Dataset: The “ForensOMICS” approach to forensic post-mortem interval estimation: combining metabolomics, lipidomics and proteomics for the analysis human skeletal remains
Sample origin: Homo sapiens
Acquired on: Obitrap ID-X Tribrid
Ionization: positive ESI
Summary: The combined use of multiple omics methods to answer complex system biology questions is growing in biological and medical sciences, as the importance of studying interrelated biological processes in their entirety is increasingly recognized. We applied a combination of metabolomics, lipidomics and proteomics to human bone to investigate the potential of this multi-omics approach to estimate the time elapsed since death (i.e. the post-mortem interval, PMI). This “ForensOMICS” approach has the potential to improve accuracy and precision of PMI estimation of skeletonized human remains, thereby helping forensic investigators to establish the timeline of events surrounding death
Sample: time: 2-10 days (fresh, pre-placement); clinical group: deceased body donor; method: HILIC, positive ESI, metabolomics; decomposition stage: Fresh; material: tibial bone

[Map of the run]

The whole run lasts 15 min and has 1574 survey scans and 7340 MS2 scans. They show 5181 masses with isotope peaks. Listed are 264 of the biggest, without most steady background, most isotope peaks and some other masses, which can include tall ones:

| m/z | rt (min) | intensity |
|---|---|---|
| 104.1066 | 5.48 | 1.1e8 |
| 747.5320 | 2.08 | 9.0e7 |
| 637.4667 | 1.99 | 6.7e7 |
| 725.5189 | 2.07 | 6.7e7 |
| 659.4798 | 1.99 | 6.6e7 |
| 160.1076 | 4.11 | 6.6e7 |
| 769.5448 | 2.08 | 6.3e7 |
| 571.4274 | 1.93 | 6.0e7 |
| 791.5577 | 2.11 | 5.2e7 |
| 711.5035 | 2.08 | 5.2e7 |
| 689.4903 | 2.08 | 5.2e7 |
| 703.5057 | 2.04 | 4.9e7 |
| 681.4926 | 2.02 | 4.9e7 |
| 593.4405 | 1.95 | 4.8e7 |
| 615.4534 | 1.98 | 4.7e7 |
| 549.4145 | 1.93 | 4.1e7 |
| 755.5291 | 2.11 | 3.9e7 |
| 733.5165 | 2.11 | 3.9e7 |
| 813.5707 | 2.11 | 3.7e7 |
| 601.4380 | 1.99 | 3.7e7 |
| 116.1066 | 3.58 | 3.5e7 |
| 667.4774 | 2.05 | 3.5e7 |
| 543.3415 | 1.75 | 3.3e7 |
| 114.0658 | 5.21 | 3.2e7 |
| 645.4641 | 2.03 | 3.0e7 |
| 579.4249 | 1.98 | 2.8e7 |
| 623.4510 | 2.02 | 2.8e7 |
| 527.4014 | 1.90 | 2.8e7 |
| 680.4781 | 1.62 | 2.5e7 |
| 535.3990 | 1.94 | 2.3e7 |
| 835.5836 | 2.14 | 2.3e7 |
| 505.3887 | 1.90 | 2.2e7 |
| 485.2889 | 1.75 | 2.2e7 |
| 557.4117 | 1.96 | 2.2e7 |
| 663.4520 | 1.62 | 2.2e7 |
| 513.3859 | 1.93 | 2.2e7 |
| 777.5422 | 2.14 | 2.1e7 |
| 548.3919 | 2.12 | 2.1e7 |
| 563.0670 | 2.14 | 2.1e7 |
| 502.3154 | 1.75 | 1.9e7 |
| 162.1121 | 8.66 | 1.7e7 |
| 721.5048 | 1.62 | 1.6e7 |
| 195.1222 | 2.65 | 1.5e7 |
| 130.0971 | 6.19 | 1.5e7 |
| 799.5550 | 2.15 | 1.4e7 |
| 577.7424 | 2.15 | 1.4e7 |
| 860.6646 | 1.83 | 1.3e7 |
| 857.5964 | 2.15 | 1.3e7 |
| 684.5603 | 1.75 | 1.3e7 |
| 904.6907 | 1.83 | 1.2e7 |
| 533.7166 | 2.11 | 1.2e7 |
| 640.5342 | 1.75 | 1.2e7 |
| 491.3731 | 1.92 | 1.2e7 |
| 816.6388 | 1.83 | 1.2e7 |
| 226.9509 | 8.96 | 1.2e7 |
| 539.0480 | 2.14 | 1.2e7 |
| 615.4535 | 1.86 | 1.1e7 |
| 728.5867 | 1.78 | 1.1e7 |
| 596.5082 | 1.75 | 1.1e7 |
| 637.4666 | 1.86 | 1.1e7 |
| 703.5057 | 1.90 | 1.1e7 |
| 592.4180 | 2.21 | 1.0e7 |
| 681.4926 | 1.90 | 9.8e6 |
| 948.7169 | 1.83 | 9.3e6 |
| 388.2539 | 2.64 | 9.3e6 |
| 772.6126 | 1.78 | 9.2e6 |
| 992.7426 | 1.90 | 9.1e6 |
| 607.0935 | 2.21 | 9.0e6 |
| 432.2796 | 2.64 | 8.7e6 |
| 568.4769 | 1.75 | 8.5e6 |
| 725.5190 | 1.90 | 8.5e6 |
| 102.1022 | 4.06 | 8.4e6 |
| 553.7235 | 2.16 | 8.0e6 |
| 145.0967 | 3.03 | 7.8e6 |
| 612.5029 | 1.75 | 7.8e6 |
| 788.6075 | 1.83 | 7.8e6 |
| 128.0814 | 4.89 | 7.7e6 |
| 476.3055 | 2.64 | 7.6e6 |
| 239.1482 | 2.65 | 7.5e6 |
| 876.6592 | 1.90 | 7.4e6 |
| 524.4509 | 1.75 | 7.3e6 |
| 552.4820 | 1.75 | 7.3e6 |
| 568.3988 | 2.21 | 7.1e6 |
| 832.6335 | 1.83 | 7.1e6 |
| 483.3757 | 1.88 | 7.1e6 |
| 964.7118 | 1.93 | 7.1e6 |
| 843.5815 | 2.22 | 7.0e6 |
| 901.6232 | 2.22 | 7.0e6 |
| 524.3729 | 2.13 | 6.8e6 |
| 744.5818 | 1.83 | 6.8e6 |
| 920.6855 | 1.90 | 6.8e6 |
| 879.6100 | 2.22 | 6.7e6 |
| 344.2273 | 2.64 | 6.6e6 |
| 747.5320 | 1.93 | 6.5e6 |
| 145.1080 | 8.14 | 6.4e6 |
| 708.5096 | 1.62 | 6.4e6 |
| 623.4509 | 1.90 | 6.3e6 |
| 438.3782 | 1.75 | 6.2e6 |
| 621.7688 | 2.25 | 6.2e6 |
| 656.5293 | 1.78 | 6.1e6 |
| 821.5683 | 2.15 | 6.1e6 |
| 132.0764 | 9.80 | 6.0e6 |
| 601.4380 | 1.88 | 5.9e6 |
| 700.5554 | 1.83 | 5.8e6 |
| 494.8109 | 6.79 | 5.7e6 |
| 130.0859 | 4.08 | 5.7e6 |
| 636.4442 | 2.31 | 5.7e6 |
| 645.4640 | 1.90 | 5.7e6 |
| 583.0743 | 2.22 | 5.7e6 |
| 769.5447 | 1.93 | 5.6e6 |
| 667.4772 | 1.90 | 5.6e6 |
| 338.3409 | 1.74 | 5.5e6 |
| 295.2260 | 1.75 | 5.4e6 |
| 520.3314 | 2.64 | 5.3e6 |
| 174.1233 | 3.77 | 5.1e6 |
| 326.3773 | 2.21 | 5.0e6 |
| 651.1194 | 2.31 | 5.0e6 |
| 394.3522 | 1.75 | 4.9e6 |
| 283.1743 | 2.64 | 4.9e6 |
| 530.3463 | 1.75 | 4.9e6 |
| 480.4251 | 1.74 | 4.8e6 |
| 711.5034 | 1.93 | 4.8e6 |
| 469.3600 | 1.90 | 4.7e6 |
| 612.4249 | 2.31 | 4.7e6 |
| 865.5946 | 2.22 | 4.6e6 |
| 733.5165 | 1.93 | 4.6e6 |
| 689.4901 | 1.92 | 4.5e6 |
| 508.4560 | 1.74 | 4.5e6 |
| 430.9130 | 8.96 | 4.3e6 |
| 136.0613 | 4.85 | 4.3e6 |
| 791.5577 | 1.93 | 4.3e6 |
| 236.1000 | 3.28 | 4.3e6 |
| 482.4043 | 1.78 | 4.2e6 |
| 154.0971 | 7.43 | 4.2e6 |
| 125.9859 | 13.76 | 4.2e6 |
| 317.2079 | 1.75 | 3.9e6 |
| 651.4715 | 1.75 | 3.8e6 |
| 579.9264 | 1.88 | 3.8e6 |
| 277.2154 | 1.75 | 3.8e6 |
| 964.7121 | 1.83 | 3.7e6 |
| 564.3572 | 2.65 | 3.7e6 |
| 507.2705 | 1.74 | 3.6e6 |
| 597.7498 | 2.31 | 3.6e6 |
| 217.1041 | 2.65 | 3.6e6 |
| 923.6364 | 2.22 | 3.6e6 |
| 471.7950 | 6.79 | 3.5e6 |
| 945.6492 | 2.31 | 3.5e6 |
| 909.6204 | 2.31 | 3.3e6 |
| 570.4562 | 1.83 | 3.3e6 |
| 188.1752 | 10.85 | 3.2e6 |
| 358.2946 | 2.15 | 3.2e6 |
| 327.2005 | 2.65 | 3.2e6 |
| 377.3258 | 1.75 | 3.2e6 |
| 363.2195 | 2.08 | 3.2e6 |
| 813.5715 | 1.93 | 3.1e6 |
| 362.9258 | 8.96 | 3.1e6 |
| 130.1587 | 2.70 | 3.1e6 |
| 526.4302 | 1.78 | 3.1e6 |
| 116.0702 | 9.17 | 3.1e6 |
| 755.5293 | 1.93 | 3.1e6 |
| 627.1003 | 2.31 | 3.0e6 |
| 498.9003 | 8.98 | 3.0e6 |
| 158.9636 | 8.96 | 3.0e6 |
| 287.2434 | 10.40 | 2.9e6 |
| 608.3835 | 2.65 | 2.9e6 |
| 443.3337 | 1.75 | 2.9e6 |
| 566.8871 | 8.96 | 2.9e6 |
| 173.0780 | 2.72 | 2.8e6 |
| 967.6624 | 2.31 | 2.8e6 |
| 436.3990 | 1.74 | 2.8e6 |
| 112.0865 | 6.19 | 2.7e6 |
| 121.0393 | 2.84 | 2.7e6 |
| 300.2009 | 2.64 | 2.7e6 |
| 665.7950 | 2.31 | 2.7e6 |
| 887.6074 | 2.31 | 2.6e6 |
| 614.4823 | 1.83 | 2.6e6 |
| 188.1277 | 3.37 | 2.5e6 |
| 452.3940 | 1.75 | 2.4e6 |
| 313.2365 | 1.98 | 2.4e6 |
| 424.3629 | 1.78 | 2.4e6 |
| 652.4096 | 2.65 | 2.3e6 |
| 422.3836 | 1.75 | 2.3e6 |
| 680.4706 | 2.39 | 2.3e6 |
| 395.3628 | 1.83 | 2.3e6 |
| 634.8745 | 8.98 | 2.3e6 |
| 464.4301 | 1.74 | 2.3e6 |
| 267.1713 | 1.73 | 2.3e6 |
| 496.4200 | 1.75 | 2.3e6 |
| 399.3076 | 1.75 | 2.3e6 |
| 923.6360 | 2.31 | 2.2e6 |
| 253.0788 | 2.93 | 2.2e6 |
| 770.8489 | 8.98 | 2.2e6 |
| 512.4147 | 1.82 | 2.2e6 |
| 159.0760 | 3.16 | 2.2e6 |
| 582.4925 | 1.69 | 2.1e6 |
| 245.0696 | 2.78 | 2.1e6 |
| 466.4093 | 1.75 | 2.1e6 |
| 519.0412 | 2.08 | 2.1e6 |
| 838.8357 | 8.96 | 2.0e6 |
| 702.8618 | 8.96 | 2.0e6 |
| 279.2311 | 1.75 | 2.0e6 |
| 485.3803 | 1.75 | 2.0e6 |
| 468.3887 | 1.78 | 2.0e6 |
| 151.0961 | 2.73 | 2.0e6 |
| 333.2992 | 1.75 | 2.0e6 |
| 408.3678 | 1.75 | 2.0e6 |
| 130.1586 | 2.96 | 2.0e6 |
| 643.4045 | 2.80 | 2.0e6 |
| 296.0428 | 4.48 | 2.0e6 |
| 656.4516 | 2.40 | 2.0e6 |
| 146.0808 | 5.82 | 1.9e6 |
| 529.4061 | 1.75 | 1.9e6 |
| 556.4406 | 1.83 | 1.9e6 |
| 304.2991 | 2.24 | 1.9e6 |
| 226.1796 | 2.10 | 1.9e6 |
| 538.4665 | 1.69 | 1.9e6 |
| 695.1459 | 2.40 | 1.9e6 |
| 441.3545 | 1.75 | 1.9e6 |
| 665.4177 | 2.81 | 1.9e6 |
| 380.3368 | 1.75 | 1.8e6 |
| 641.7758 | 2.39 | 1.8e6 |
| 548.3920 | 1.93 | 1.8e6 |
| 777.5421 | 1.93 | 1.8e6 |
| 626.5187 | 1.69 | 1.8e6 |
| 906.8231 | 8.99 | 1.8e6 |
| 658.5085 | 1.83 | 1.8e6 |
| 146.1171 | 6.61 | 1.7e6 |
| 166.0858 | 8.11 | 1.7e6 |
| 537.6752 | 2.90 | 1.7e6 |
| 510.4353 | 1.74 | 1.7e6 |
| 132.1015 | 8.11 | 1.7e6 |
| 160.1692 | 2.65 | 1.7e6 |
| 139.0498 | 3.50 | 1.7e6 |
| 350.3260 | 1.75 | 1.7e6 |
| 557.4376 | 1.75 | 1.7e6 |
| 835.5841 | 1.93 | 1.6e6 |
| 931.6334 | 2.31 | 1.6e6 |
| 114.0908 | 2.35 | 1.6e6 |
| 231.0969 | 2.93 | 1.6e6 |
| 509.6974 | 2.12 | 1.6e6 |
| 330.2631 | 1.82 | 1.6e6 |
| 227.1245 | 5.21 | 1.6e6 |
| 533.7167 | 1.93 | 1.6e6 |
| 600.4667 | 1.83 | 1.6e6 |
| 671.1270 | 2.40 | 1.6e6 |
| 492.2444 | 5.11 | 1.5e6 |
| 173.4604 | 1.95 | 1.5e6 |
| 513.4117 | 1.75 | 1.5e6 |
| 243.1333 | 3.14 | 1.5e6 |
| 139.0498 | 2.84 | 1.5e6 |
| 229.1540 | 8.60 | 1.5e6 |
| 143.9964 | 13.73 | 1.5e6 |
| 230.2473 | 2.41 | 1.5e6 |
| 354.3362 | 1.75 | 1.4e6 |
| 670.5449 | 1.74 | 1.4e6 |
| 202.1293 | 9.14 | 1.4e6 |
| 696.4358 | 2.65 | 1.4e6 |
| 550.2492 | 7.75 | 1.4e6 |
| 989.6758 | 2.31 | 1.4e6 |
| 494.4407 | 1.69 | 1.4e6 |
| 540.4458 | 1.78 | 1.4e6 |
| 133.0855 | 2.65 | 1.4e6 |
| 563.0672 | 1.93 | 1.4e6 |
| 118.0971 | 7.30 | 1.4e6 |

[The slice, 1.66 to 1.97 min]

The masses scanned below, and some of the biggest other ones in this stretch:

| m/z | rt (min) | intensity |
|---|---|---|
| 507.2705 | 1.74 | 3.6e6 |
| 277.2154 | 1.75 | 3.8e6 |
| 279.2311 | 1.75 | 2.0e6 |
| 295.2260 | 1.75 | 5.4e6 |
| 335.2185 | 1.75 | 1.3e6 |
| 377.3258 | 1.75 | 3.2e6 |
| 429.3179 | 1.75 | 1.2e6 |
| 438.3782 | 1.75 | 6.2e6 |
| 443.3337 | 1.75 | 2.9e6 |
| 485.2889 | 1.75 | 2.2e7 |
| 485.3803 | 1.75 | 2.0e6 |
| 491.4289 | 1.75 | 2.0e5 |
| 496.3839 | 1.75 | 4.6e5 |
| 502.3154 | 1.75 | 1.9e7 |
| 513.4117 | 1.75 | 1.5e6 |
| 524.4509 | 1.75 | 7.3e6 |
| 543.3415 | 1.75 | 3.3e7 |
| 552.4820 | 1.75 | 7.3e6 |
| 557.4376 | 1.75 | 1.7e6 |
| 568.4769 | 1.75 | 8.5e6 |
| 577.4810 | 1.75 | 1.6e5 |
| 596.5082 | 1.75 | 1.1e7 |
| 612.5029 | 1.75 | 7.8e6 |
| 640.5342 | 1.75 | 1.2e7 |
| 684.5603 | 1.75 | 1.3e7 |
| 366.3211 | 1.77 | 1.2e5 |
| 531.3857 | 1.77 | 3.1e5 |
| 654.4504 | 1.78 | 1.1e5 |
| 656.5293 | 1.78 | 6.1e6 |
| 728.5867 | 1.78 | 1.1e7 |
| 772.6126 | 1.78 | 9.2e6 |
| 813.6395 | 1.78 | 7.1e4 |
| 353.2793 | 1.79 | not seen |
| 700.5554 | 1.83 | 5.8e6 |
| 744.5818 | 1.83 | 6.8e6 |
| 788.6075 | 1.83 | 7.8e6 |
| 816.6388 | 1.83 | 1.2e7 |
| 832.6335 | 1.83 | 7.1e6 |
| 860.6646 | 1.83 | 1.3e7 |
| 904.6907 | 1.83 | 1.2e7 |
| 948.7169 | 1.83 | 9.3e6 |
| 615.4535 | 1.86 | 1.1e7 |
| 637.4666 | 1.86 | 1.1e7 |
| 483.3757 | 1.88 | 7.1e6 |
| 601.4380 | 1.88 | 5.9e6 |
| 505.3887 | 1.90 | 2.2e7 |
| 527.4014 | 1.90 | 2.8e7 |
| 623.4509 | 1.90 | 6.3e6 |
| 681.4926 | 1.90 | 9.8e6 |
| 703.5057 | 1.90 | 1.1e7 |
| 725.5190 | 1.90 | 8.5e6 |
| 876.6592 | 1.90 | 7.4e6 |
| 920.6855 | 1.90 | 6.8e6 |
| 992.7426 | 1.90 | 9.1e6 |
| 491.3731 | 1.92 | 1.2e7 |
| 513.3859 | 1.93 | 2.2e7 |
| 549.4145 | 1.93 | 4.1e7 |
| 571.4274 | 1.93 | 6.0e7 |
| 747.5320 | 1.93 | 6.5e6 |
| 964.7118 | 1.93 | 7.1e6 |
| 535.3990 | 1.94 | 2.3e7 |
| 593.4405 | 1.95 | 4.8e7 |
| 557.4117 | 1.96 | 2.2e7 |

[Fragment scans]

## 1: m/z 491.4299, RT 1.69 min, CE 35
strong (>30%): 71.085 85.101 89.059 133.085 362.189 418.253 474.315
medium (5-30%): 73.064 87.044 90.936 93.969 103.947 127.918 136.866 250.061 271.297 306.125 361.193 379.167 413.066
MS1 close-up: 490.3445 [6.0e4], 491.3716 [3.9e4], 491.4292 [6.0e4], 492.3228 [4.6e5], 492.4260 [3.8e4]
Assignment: Tentatively 2-[2-[2-[2-(2-octadecoxyethoxy)ethoxy]ethoxy]ethoxy]ethanol, CCCCCCCCCCCCCCCCCCOCCOCCOCCOCCOCCO or a related isomer (C28H58O6, [M+H]+). Some main peaks are unassigned, so the spectrum may be mixed. The spectrum may be mixed.

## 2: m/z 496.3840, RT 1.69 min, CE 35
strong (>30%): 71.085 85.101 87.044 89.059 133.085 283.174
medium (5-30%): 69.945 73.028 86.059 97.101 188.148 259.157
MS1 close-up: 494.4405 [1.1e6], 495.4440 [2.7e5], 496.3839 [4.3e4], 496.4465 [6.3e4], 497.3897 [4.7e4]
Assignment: Unknown. The spectrum may be mixed.

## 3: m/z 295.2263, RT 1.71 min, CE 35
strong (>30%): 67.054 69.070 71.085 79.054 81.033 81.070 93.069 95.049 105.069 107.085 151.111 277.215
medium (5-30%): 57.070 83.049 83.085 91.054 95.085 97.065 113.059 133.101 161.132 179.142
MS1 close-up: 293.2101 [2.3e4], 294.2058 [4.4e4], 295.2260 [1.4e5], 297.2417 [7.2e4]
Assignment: Peaks explained: 277.215 C18H29O2+, 93.069 C7H9+, 67.054 C5H7+. A weak lead: FA 18:3;O, C18H30O3, [M+H]+.

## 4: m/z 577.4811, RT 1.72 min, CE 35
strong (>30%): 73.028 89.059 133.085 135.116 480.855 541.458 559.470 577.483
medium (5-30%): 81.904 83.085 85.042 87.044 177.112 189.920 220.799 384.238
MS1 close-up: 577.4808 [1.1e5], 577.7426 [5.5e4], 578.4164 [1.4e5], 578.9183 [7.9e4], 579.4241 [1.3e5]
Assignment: Best ion formula, uncertain: C36H65O5+.

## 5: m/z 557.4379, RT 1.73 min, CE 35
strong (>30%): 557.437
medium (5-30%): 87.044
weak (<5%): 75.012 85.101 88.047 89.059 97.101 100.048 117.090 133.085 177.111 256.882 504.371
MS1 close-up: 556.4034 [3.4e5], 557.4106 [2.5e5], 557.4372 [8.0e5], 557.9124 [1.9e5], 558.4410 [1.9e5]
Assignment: Candidate ion formulas, none certain: C32H61O7+, score 0.39.

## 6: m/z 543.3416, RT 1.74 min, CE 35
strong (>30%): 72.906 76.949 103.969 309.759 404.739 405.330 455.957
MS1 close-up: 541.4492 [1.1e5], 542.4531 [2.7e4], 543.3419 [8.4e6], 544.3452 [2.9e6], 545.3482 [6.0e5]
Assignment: Ion formula C31H47N2O6+; adduct and structure open. Another ion of the same compound would help confirm this.

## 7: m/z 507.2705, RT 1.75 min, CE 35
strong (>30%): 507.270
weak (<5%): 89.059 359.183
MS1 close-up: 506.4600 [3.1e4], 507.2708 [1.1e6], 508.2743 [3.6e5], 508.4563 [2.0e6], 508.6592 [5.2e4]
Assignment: Likely CCCc1ccc(C2OC(C(O)CO)C3OC(c4ccc(CCC)cc4)OC(CCC)C3O2)cc1 (C29H40O6, [M+Na]+). Likely class: Benzene and substituted derivatives. Another ion of the same compound would help confirm this.

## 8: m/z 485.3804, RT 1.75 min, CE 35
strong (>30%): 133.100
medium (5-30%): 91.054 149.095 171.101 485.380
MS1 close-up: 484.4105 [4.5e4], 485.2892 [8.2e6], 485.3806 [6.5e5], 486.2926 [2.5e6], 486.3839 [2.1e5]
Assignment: Candidate ion formulas, none certain: C26H54NaO6+, score 0.35. The spectrum may be mixed.

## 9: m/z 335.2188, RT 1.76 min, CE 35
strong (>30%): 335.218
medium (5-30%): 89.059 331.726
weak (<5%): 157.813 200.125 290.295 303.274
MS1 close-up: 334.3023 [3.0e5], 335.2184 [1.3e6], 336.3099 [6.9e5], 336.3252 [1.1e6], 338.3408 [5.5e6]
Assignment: Ion formula C18H32NaO4+; adduct and structure open. Another ion of the same compound would help confirm this.

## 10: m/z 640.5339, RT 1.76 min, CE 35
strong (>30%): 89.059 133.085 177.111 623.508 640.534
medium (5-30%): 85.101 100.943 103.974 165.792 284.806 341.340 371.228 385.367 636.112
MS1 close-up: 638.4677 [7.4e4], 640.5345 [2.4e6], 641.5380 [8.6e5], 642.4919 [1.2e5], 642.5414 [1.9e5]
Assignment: Tentatively CCCCCCCCCCCCCCCCCCOCCOCCOCCOCCOCCOCCOCCOCCO or a related isomer (C34H70O9, [M+NH4]+).

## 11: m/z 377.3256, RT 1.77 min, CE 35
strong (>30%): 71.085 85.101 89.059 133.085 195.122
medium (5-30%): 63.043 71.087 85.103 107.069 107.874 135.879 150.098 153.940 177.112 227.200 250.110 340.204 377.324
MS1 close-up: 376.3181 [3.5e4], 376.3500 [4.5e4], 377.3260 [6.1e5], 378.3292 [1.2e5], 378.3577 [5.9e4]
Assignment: Assigned ions: 195.122 C8H19O5+, 107.069 C4H11O3+, 85.101 C6H13+, 71.085 C5H11+. Tentatively 2-[2-[2-(2-tridecoxyethoxy)ethoxy]ethoxy]ethanol, CCCCCCCCCCCCCOCCOCCOCCOCCO or a related isomer (C21H44O5, [M+H]+).

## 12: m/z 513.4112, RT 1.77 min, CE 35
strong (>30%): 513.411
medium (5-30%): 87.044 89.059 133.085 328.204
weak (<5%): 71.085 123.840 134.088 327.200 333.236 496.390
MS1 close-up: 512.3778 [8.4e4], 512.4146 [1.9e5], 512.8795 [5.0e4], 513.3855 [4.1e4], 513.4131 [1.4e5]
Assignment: Appears at about the same time as scan 1, and the two masses fit one molecule, C28H58O6, as [M+H]+ there and [M+Na]+ here. Going by this scan only: Best ion formula, uncertain: C25H57N2O8+. Another ion of the same compound would help confirm this.

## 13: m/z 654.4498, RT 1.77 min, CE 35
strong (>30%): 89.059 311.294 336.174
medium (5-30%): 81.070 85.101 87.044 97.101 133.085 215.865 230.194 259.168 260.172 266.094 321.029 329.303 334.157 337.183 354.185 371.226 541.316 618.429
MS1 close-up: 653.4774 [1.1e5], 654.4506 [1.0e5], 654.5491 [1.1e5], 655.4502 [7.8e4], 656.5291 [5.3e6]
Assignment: Best ion formula, uncertain: C43H60NO4+. The call may need more than this one scan. The spectrum may be mixed.

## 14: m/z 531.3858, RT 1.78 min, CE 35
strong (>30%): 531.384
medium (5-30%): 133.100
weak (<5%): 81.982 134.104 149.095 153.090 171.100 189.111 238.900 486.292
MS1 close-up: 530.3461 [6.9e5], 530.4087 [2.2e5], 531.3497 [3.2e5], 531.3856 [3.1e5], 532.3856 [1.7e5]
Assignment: Not annotated. The spectrum may be mixed.

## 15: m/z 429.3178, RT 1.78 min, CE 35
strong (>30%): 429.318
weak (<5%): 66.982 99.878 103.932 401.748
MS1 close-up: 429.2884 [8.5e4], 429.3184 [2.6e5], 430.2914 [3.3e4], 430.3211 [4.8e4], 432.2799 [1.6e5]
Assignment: Best ion formula, uncertain: C22H46NaO6+. Another ion of the same compound would help confirm this.

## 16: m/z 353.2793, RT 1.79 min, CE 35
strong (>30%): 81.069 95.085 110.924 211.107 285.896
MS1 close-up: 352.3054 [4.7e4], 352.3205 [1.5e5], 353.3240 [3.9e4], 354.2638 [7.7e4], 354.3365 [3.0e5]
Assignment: Best ion formula, uncertain: C20H37N2O3+. This scan alone may not settle the call.

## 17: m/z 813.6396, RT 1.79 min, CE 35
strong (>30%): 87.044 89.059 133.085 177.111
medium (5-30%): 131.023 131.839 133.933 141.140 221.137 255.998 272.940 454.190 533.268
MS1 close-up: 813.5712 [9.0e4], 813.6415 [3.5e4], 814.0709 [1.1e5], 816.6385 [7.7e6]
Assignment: Unassigned. The spectrum may be mixed.

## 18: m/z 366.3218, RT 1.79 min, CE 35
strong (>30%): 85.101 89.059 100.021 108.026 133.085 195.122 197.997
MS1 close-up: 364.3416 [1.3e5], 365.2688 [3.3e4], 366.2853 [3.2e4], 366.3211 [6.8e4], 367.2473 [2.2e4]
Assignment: Fragments: 195.122 C8H19O5+, 85.101 C6H13+. Tentatively 2-[2-[2-(2-undecoxyethoxy)ethoxy]ethoxy]ethanol, CCCCCCCCCCCOCCOCCOCCOCCO or a related isomer (C19H40O5, [M+NH4]+). Likely class: Organooxygen compounds.

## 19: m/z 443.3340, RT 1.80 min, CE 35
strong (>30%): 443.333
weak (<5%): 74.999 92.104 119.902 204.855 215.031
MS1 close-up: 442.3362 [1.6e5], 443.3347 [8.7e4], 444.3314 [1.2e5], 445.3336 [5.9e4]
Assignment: Ion formula C23H48NaO6+; adduct and structure open. Another ion of the same compound would help confirm this.

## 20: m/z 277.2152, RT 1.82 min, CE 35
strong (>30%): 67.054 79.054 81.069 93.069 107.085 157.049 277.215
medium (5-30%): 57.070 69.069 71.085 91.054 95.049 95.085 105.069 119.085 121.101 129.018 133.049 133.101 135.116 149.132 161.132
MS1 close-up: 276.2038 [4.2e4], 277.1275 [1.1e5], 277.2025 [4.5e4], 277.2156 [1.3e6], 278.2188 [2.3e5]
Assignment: Appears at about the same time as scan 3, and together they fit one molecule, C18H30O3, as [M+H]+ there and [M+H-H2O]+ here. The ion is then C18H29O2+.

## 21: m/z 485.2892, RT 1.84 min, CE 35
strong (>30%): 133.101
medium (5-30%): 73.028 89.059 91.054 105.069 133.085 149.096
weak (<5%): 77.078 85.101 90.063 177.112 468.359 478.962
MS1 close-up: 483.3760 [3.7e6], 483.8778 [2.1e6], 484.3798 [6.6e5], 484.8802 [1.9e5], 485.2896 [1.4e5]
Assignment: Elutes with scan 7, and together they fit one molecule, C29H40O6, as [M+Na]+ there and [M+H]+ here. Tentatively CCCc1ccc(C2OC(C(O)CO)C3OC(c4ccc(CCC)cc4)OC(CCC)C3O2)cc1 (C29H40O6, [M+H]+). Likely class: Benzene and substituted derivatives. The spectrum may be mixed.
Possible structures for C29H40O6 [M+H]+ (probability):
- CCCc1ccc(C2OC(C(O)CO)C3OC(c4ccc(CCC)cc4)OC(CCC)C3O2)cc1 0.64
- not listed 0.36

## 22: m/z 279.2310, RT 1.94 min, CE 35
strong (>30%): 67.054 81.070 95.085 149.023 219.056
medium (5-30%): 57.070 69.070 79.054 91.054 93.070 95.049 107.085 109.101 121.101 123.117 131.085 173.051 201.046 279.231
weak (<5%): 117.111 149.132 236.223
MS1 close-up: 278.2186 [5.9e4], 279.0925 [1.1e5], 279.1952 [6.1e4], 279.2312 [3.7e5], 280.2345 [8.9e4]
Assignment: Ion formula C18H31O2+; adduct and structure open.

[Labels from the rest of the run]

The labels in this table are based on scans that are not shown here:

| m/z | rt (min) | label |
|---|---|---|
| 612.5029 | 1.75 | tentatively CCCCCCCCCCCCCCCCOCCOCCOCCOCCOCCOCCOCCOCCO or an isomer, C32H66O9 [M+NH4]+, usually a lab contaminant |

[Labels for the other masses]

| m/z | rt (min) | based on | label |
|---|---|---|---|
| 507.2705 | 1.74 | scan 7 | likely CCCc1ccc(C2OC(C(O)CO)C3OC(c4ccc(CCC)cc4)OC(CCC)C3O2)cc1, C29H40O6 [M+Na]+ |
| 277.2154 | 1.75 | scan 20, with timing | probably [M+H-H2O]+ of the molecule that gives 295.2260 (tentatively FA 18:3;O) |
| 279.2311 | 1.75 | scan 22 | C18H31O2+ |
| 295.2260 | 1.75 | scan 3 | tentatively FA 18:3;O, C18H30O3 [M+H]+ |
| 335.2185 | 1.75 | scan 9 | probably C18H32NaO4+ |
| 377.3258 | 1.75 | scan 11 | tentatively 2-[2-[2-(2-tridecoxyethoxy)ethoxy]ethoxy]ethanol or an isomer, C21H44O5 [M+H]+, usually a lab contaminant |
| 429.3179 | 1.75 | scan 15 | tentatively C22H46NaO6+, in a PEG-type series, so probably a contaminant |
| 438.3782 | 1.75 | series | likely an ethoxylated polymer, one of a series 44.026 Da apart in neutral mass |
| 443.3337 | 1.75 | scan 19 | probably C23H48NaO6+ |
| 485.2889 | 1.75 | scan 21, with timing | probably [M+H]+ of the molecule that gives 507.2705 (C29H40O6) |
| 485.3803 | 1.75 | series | likely an ethoxylated polymer, one of a series 44.026 Da apart in neutral mass |
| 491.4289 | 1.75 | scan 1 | tentatively 2-[2-[2-[2-(2-octadecoxyethoxy)ethoxy]ethoxy]ethoxy]ethanol or an isomer, C28H58O6 [M+H]+ (the spectrum may be mixed), usually a lab contaminant |
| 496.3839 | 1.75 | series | likely an ethoxylated polymer, one of a series 44.026 Da apart in neutral mass |
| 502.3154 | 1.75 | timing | probably [M+NH4]+ of the molecule that gives 507.2705 (C29H40O6) |
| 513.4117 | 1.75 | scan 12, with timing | tentatively C25H57N2O8+, though it may just be [M+Na]+ of the molecule that gives 491.4289 (C28H58O6), usually a lab contaminant |
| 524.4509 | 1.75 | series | likely an ethoxylated polymer, one of a series 44.026 Da apart in neutral mass |
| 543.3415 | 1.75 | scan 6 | probably C31H47N2O6+ |
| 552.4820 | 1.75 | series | likely an ethoxylated polymer, one of a series 44.026 Da apart in neutral mass |
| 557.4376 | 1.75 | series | likely an ethoxylated polymer, one of a series 44.026 Da apart in neutral mass |
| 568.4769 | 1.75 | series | likely an ethoxylated polymer, one of a series 44.026 Da apart in neutral mass |
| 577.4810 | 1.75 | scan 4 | tentatively C36H65O5+ |
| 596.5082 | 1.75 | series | likely an ethoxylated polymer, one of a series 44.026 Da apart in neutral mass |
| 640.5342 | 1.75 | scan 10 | tentatively CCCCCCCCCCCCCCCCCCOCCOCCOCCOCCOCCOCCOCCOCCO or an isomer, C34H70O9 [M+NH4]+, usually a lab contaminant |
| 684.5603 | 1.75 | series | likely an ethoxylated polymer, one of a series 44.026 Da apart in neutral mass |
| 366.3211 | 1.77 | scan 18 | tentatively 2-[2-[2-(2-undecoxyethoxy)ethoxy]ethoxy]ethanol or an isomer, C19H40O5 [M+NH4]+, usually a lab contaminant |
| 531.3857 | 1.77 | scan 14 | no label |
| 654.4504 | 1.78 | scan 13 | tentatively C43H60NO4+ (the spectrum may be mixed) |
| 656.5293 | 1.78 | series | likely an ethoxylated polymer, one of a series 44.026 Da apart in neutral mass |
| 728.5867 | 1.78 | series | likely an ethoxylated polymer, one of a series 44.026 Da apart in neutral mass |
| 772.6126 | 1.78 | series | likely an ethoxylated polymer, one of a series 44.026 Da apart in neutral mass |
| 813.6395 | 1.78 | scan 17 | no label |
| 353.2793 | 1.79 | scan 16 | tentatively C20H37N2O3+ (not in the survey scan, so doubtful) |
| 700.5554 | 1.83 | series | likely an ethoxylated polymer, one of a series 44.026 Da apart in neutral mass |
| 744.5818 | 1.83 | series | likely an ethoxylated polymer, one of a series 44.026 Da apart in neutral mass |
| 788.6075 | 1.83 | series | likely an ethoxylated polymer, one of a series 44.026 Da apart in neutral mass |
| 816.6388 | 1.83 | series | likely an ethoxylated polymer, one of a series 44.026 Da apart in neutral mass |
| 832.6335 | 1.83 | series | likely an ethoxylated polymer, one of a series 44.026 Da apart in neutral mass |
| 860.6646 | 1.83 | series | likely an ethoxylated polymer, one of a series 44.026 Da apart in neutral mass |
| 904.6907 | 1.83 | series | likely an ethoxylated polymer, one of a series 44.026 Da apart in neutral mass |
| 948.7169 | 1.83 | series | likely an ethoxylated polymer, one of a series 44.026 Da apart in neutral mass |
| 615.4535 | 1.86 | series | likely an ethoxylated polymer, one of a series 44.026 Da apart in neutral mass |
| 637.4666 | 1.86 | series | likely an ethoxylated polymer, one of a series 44.026 Da apart in neutral mass |
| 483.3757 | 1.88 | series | likely an ethoxylated polymer, one of a series 44.026 Da apart in neutral mass |
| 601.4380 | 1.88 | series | likely an ethoxylated polymer, one of a series 44.026 Da apart in neutral mass |
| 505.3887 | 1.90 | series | likely an ethoxylated polymer, one of a series 44.026 Da apart in neutral mass |
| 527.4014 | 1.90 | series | likely an ethoxylated polymer, one of a series 44.026 Da apart in neutral mass |
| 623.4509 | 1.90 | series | likely an ethoxylated polymer, one of a series 44.026 Da apart in neutral mass |
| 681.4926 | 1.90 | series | likely an ethoxylated polymer, one of a series 44.026 Da apart in neutral mass |
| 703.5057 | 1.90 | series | likely an ethoxylated polymer, one of a series 44.026 Da apart in neutral mass |
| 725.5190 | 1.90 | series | likely an ethoxylated polymer, one of a series 44.026 Da apart in neutral mass |
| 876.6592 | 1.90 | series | likely an ethoxylated polymer, one of a series 44.026 Da apart in neutral mass |
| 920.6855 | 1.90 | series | likely an ethoxylated polymer, one of a series 44.026 Da apart in neutral mass |
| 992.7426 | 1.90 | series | likely an ethoxylated polymer, one of a series 44.026 Da apart in neutral mass |
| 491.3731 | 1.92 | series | likely an ethoxylated polymer, one of a series 44.026 Da apart in neutral mass |
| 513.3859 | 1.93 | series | likely an ethoxylated polymer, one of a series 44.026 Da apart in neutral mass |
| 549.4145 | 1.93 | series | likely an ethoxylated polymer, one of a series 44.026 Da apart in neutral mass |
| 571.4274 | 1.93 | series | likely an ethoxylated polymer, one of a series 44.026 Da apart in neutral mass |
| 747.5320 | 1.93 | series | likely an ethoxylated polymer, one of a series 44.026 Da apart in neutral mass |
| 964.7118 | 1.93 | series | likely an ethoxylated polymer, one of a series 44.026 Da apart in neutral mass |
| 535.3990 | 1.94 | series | likely an ethoxylated polymer, one of a series 44.026 Da apart in neutral mass |
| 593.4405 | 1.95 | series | likely an ethoxylated polymer, one of a series 44.026 Da apart in neutral mass |
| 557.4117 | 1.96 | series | likely an ethoxylated polymer, one of a series 44.026 Da apart in neutral mass |

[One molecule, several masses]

- At 1.74 min, 3 masses probably come from one molecule, likely CCCc1ccc(C2OC(C(O)CO)C3OC(c4ccc(CCC)cc4)OC(CCC)C3O2)cc1 (C29H40O6): 507.2705 [M+Na]+, 485.2889 [M+H]+ and 502.3154 [M+NH4]+.
- At 1.75 min, 2 masses probably come from one molecule, tentatively FA 18:3;O (C18H30O3): 295.2260 [M+H]+ and 277.2154 [M+H-H2O]+.